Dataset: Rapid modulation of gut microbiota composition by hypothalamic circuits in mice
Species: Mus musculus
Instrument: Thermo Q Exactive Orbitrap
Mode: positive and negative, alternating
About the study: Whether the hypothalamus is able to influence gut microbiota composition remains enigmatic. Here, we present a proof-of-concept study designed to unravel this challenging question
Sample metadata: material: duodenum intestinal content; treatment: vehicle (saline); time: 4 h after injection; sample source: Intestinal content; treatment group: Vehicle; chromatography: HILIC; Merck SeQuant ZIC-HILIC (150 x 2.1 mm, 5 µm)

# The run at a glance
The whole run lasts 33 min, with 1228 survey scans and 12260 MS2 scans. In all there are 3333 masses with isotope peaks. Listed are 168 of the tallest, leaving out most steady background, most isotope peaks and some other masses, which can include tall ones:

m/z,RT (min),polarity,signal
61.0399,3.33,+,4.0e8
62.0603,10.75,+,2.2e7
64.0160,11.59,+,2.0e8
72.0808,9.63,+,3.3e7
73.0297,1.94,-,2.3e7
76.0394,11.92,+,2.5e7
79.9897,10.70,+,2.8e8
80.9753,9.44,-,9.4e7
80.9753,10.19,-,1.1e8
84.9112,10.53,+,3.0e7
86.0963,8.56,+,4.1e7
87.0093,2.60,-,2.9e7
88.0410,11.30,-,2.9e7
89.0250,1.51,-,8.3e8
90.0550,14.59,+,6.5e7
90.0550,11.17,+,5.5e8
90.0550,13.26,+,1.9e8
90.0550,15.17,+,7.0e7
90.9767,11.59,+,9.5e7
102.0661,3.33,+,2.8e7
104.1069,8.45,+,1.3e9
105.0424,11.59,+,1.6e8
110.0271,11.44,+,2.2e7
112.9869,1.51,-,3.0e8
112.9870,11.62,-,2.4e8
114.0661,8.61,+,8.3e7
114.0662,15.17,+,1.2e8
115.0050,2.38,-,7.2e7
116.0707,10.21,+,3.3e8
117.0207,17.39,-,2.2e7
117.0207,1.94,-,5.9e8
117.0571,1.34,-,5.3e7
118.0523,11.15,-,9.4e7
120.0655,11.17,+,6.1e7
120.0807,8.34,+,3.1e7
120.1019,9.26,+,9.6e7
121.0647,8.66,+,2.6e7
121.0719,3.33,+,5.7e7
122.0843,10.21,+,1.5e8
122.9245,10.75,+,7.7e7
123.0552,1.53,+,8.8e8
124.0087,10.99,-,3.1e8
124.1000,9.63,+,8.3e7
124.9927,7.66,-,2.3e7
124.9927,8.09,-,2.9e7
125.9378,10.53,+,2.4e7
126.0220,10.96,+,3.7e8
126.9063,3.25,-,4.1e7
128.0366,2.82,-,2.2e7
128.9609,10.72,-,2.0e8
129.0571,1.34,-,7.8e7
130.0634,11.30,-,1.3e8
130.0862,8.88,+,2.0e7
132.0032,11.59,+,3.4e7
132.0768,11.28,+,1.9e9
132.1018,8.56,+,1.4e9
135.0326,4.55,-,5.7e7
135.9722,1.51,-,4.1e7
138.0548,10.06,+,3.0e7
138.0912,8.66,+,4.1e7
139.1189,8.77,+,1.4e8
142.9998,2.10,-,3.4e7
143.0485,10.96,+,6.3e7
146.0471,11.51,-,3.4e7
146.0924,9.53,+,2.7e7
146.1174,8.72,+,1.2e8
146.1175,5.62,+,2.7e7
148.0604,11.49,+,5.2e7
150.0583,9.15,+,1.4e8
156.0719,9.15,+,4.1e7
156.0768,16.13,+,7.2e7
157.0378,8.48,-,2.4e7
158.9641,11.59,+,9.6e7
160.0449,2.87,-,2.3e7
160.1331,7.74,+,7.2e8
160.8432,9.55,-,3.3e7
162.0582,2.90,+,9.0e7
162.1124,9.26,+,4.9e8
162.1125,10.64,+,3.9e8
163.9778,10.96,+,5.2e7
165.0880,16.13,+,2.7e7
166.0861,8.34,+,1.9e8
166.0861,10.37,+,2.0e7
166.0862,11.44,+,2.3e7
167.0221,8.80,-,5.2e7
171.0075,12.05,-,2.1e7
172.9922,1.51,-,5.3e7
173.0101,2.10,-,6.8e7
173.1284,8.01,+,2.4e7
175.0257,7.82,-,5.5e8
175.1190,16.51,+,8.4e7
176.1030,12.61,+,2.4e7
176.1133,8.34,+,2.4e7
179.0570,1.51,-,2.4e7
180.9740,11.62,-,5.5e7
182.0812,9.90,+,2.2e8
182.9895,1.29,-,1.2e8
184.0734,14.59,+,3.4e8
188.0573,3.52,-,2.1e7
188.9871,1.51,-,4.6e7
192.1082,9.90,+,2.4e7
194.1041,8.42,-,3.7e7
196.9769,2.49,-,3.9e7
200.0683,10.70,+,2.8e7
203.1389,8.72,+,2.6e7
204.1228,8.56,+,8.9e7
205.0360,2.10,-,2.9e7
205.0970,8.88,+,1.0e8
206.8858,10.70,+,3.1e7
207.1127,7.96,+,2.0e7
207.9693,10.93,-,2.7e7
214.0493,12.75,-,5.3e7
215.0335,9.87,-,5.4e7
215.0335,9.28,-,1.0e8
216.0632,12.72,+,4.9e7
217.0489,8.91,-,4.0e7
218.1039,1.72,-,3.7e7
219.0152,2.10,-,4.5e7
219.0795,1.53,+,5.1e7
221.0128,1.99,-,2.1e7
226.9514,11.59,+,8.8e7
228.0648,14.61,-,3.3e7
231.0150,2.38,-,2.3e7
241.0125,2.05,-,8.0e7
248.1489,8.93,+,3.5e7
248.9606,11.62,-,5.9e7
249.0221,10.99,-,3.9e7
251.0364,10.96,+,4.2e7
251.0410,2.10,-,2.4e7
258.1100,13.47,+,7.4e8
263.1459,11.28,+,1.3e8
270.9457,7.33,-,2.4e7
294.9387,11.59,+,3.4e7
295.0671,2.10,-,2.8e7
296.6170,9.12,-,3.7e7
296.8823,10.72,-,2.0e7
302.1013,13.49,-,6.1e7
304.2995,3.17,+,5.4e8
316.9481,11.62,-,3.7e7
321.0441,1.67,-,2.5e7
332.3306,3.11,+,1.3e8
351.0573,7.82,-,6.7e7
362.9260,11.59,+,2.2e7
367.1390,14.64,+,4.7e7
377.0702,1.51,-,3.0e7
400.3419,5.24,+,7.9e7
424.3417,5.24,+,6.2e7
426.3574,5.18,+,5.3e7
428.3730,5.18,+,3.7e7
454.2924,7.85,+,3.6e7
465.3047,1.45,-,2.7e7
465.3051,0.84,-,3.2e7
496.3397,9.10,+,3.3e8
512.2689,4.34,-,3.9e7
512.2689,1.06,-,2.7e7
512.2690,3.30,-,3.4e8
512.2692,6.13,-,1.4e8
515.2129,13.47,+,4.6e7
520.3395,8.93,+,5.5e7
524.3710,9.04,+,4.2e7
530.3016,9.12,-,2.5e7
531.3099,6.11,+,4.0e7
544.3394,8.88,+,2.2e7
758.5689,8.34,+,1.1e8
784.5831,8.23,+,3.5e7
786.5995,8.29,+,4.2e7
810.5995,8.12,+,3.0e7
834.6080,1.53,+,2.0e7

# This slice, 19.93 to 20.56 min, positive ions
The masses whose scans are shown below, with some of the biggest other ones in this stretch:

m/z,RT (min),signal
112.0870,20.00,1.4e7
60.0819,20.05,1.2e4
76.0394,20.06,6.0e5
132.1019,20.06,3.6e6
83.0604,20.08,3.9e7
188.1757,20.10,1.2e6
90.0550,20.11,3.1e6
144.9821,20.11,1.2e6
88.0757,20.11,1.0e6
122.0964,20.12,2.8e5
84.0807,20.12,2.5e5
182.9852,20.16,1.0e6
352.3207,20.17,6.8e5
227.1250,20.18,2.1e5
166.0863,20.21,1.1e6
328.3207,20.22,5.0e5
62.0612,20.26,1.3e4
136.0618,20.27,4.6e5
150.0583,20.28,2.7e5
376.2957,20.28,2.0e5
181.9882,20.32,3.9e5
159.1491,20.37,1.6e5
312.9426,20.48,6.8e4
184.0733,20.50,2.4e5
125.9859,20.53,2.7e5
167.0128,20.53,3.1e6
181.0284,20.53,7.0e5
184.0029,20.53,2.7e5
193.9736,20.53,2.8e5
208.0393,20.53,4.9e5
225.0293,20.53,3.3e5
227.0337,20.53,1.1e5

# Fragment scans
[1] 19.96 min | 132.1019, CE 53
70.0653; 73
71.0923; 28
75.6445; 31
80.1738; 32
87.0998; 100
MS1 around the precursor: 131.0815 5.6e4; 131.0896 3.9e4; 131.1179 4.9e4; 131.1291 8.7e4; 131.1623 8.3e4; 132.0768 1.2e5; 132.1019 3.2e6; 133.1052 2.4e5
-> The ion is C6H14NO2+. Some main peaks are unassigned, so the spectrum may be mixed.

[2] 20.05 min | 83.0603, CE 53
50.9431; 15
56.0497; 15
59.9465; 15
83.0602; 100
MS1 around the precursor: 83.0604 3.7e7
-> Likely formula C4H6N2 ([M+H]+, ion C4H7N2+).

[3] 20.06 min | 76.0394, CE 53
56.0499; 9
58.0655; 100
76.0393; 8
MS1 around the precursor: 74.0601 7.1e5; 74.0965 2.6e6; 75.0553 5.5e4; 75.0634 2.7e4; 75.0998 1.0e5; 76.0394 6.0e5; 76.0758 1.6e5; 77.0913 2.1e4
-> The ion is C2H6NO2+. Some main peaks are unassigned, so the spectrum may be mixed.

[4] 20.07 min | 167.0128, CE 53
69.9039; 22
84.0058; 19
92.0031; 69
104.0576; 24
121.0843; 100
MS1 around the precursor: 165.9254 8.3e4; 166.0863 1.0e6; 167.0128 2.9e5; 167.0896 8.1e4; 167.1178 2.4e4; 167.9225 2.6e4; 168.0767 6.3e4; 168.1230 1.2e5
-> Reads as inorganic or metal-containing ion. This scan alone may not settle the call.

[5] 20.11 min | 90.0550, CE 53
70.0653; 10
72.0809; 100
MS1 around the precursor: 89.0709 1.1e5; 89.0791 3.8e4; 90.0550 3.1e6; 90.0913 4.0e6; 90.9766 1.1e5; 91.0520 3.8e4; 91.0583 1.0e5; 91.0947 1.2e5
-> The ion is C3H8NO2+. Some main peaks are unassigned, so the spectrum may be mixed. The spectrum may be mixed.

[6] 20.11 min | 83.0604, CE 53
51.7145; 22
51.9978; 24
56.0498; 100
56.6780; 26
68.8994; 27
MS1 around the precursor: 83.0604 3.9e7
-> Likely formula C4H6N2 ([M+H]+, ion C4H7N2+).
Assigned peaks:
  m/z 56.0498 C3H6N+ loss of HCN
Chance of each structure for C4H6N2 [M+H]+:
  Fomepizole, Cc1cn[nH]c1: 0.38
  1-Methylimidazole, Cn1ccnc1: 0.13
  4-methylimidazole, Cc1cnc[nH]1: 0.05
  none of these: 0.44

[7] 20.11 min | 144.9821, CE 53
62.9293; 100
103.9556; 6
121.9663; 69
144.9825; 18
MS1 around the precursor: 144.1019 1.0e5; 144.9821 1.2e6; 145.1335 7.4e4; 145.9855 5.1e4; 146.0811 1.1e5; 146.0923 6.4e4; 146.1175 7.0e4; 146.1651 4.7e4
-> Reads as inorganic or metal-containing ion.

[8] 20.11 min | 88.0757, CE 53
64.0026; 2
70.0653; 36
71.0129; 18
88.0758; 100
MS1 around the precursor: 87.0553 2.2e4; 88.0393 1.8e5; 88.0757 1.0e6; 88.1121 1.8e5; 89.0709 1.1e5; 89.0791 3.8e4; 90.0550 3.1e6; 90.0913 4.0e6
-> Likely formula C4H9NO ([M+H]+, ion C4H10NO+).
Assigned peaks:
  m/z 70.0653 C4H8N+ loss of H2O
  m/z 88.0758 C4H10NO+ precursor
Chance of each structure for C4H9NO [M+H]+:
  2-(1-Aziridinyl)ethanol, OCCN1CC1: 0.26
  2-aminobut-3-en-2-ol, C=CC(C)(N)O: 0.05
  3-aminobut-3-en-2-ol, C=C(N)C(C)O: 0.04
  none of these: 0.65

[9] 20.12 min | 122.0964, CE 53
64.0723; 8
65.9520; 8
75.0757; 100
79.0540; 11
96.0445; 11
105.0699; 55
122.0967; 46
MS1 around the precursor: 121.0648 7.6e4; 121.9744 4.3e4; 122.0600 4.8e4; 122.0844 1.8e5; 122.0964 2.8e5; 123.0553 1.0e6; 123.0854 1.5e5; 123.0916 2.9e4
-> The ion is C8H12N+. The spectrum may be mixed.

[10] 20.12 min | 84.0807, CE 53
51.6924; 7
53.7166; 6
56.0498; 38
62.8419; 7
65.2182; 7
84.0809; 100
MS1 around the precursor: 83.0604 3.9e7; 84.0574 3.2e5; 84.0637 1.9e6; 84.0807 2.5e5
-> The ion is C5H10N+. This scan alone may not settle the call. The spectrum may be mixed.
Assigned peaks:
  m/z 56.0498 C3H6N+ loss of C2H4
  m/z 84.0809 C5H10N+ precursor
Chance of each structure for C5H9N [M+H]+:
  Pentanenitrile, CCCCC#N: 0.13
  2-Methylbutyronitrile, CCC(C)C#N: 0.04
  none of these: 0.83

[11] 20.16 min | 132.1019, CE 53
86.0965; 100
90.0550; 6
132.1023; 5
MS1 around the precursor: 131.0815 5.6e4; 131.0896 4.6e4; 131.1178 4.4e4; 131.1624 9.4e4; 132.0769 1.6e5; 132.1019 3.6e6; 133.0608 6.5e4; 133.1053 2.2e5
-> Tentatively Leucine, CC(C)CC(N)C(=O)O or a related isomer (C6H13NO2, [M+H]+). Likely class: Carboxylic acids and derivatives.
Assigned peaks:
  m/z 86.0965 C5H12N+ loss of CH2O2
  m/z 90.0550 C3H8NO2+ loss of C3H6
  m/z 132.1023 C6H14NO2+ precursor

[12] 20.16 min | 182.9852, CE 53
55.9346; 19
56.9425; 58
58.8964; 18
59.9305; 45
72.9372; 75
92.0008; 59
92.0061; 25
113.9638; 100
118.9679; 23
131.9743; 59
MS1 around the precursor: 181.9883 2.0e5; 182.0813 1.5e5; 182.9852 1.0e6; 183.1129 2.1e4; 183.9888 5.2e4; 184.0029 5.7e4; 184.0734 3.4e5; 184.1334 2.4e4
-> Reads as inorganic or metal-containing ion.

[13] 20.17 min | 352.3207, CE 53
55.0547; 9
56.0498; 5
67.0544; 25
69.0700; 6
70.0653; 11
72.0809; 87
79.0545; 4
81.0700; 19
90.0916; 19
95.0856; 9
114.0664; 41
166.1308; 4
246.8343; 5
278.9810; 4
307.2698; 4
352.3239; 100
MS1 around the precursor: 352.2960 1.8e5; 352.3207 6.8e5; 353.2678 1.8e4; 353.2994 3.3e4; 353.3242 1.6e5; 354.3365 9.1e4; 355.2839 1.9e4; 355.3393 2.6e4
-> By mass alone: 114.0664 C4H8N3O+, 95.0856 C7H11+, 90.0916 C4H12NO+, 81.0700 C6H9+, 79.0545 C6H7+, 72.0809 C4H10N+, 70.0653 C4H8N+, 69.0700 C5H9+, 67.0544 C5H7+, 56.0498 C3H6N+, 55.0547 C4H7+.

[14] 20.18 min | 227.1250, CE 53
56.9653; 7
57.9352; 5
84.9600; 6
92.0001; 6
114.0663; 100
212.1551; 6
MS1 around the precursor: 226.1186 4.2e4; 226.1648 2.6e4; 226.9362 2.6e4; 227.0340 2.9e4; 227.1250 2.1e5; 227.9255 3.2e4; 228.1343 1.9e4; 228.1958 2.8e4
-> The ion is C8H15N6O2+.
Assigned peaks:
  m/z 114.0663 C4H8N3O+

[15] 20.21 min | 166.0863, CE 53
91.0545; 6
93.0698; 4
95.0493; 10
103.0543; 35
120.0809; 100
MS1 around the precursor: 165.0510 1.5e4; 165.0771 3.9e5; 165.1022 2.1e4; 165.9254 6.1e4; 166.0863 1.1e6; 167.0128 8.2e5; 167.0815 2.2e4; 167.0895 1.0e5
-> Neutral formula C9H11NO2 ([M+H]+); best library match Phenylalanine, SMILES NC(Cc1ccccc1)C(=O)O. No standard was run, so an isomer is possible.
Assigned peaks:
  m/z 91.0545 C7H7+ benzyl/tropylium
  m/z 93.0698 C7H9+ from *Cc1ccccc1
  m/z 95.0493 C6H7O+ loss of C3H5NO
  m/z 103.0543 C8H7+ loss of CH5NO2
  m/z 120.0809 C8H10N+ phenylalanine immonium

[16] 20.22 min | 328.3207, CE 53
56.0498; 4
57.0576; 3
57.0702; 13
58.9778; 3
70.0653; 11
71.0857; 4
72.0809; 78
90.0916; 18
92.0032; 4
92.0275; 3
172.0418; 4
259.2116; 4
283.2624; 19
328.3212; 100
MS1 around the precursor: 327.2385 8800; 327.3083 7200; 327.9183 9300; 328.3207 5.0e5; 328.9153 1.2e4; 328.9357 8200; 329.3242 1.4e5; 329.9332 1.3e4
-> Likely formula C20H41NO2 ([M+H]+, ion C20H42NO2+).
Assigned peaks:
  m/z 56.0498 C3H6N+
  m/z 57.0702 C4H9+
  m/z 70.0653 C4H8N+
  m/z 71.0857 C5H11+
  m/z 72.0809 C4H10N+
  m/z 90.0916 C4H12NO+
  m/z 328.3212 C20H42NO2+ precursor
Chance of each structure for C20H41NO2 [M+H]+:
  2-(dimethylamino)ethyl hexadecanoate, CCCCCCCCCCCCCCCC(=O)OCCN(C)C: 0.16
  1-(dimethylamino)ethyl hexadecanoate, CCCCCCCCCCCCCCCC(=O)OC(C)N(C)C: 0.09
  none of these: 0.75

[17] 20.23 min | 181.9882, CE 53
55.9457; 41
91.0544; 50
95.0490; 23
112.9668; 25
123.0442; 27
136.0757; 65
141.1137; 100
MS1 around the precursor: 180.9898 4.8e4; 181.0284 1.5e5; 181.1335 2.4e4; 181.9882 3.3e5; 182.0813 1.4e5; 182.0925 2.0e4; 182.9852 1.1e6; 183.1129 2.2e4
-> No confident match or formula.

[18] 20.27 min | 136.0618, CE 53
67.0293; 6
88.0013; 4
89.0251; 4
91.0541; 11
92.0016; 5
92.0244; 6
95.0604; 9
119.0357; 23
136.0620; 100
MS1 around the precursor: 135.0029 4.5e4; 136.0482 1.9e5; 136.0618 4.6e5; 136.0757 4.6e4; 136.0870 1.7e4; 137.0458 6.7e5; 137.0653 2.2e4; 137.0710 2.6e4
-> The ion is C5H6N5+. Likely class: Imidazopyrimidines.
Assigned peaks:
  m/z 67.0293 C3H3N2+ loss of C2H3N3
  m/z 92.0244 C4H2N3+ loss of CH4N2
  m/z 119.0357 C5H3N4+ loss of NH3
  m/z 136.0620 C5H6N5+ precursor

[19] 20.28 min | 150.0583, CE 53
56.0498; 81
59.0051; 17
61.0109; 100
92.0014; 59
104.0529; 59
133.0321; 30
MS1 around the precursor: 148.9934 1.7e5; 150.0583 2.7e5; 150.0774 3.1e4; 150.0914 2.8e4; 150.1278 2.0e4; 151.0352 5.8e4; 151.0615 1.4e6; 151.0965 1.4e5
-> Neutral losses: NH3 to 133.0321, CH2O2 to 104.0529. By mass alone: 56.0498 C3H6N+.

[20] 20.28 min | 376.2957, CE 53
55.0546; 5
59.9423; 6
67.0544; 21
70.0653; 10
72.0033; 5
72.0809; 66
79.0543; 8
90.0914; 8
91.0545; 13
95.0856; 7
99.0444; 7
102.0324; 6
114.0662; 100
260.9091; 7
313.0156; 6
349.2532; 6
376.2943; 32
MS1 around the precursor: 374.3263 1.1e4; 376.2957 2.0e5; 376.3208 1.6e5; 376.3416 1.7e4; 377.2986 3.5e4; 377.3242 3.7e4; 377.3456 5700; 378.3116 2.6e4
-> Formula only (level 4): C22H37N3O2, [M+H]+.
Assigned peaks:
  m/z 55.0546 C4H7+
  m/z 67.0544 C5H7+
  m/z 70.0653 C4H8N+
  m/z 72.0809 C4H10N+
  m/z 79.0543 C6H7+
  m/z 90.0914 C4H12NO+
  m/z 91.0545 C7H7+
  m/z 95.0856 C7H11+
  m/z 99.0444 C5H7O2+
  m/z 114.0662 C4H8N3O+
  m/z 376.2943 C22H38N3O2+ precursor

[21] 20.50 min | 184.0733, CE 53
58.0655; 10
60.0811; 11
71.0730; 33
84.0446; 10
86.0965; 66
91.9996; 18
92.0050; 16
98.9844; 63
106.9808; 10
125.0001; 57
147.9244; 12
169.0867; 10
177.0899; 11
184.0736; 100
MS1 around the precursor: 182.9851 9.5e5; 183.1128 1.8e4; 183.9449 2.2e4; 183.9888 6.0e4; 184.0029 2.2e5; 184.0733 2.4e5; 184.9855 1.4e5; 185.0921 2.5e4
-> Tentatively Phosphocholine, C[N+](C)(C)CCOP(=O)([O-])O or a related isomer (C5H15NO4P, [M]+). The spectrum may be mixed.
Assigned peaks:
  m/z 58.0655 C3H8N+
  m/z 60.0811 C3H10N+
  m/z 84.0446 C4H6NO+
  m/z 86.0965 C5H12N+ loss of H3PO4
  m/z 98.9844 H4O4P+ loss of C5H11N
  m/z 125.0001 C2H6O4P+ loss of C3H9N
  m/z 184.0736 C5H15NO4P+ precursor
Chance of each structure for C5H14NO4P [M]+:
  Phosphocholine, C[N+](C)(C)CCOP(=O)([O-])O: 0.47
  none of these: 0.53

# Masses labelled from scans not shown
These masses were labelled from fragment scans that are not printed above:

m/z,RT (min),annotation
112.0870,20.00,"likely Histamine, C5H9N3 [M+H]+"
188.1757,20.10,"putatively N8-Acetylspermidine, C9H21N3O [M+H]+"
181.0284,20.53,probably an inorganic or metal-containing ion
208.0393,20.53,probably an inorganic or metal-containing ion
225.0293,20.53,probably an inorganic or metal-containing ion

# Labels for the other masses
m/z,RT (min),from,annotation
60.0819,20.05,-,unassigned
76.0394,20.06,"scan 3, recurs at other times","probably C2H6NO2+ (the spectrum may be mixed) (perhaps background, or a peak's tail)"
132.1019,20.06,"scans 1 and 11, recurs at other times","tentatively Leucine or an isomer, C6H13NO2 [M+H]+ (perhaps background, or a peak's tail)"
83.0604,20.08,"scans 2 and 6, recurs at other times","probably C4H6N2 [M+H]+ (perhaps background, or a peak's tail)"
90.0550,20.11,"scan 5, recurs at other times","probably C3H8NO2+ (the spectrum may be mixed) (perhaps background, or a peak's tail)"
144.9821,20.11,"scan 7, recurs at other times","probably an inorganic or metal-containing ion (perhaps background, or a peak's tail)"
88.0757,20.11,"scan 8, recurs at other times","probably C4H9NO [M+H]+ (perhaps background, or a peak's tail)"
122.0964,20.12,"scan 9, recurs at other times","probably C8H12N+ (the spectrum may be mixed) (perhaps background, or a peak's tail)"
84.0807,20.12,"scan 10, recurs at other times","probably C5H10N+ (the spectrum may be mixed) (perhaps background, or a peak's tail)"
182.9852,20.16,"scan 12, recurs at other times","probably an inorganic or metal-containing ion (perhaps background, or a peak's tail)"
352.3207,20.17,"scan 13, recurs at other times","unassigned (perhaps background, or a peak's tail)"
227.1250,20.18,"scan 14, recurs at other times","C8H15N6O2+ (perhaps background, or a peak's tail)"
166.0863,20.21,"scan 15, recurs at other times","putatively Phenylalanine, C9H11NO2 [M+H]+ (perhaps background, or a peak's tail)"
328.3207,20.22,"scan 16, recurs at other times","probably C20H41NO2 [M+H]+ (perhaps background, or a peak's tail)"
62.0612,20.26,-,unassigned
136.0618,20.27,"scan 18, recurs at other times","C5H6N5+ (perhaps background, or a peak's tail)"
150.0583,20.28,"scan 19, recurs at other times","unassigned (perhaps background, or a peak's tail)"
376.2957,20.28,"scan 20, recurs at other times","probably C22H37N3O2 [M+H]+ (perhaps background, or a peak's tail)"
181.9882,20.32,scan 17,unassigned
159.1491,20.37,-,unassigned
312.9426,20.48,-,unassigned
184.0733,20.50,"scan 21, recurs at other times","tentatively Phosphocholine or an isomer, C5H15NO4P [M]+ (the spectrum may be mixed) (perhaps background, or a peak's tail)"
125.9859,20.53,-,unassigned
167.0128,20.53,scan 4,probably an inorganic or metal-containing ion
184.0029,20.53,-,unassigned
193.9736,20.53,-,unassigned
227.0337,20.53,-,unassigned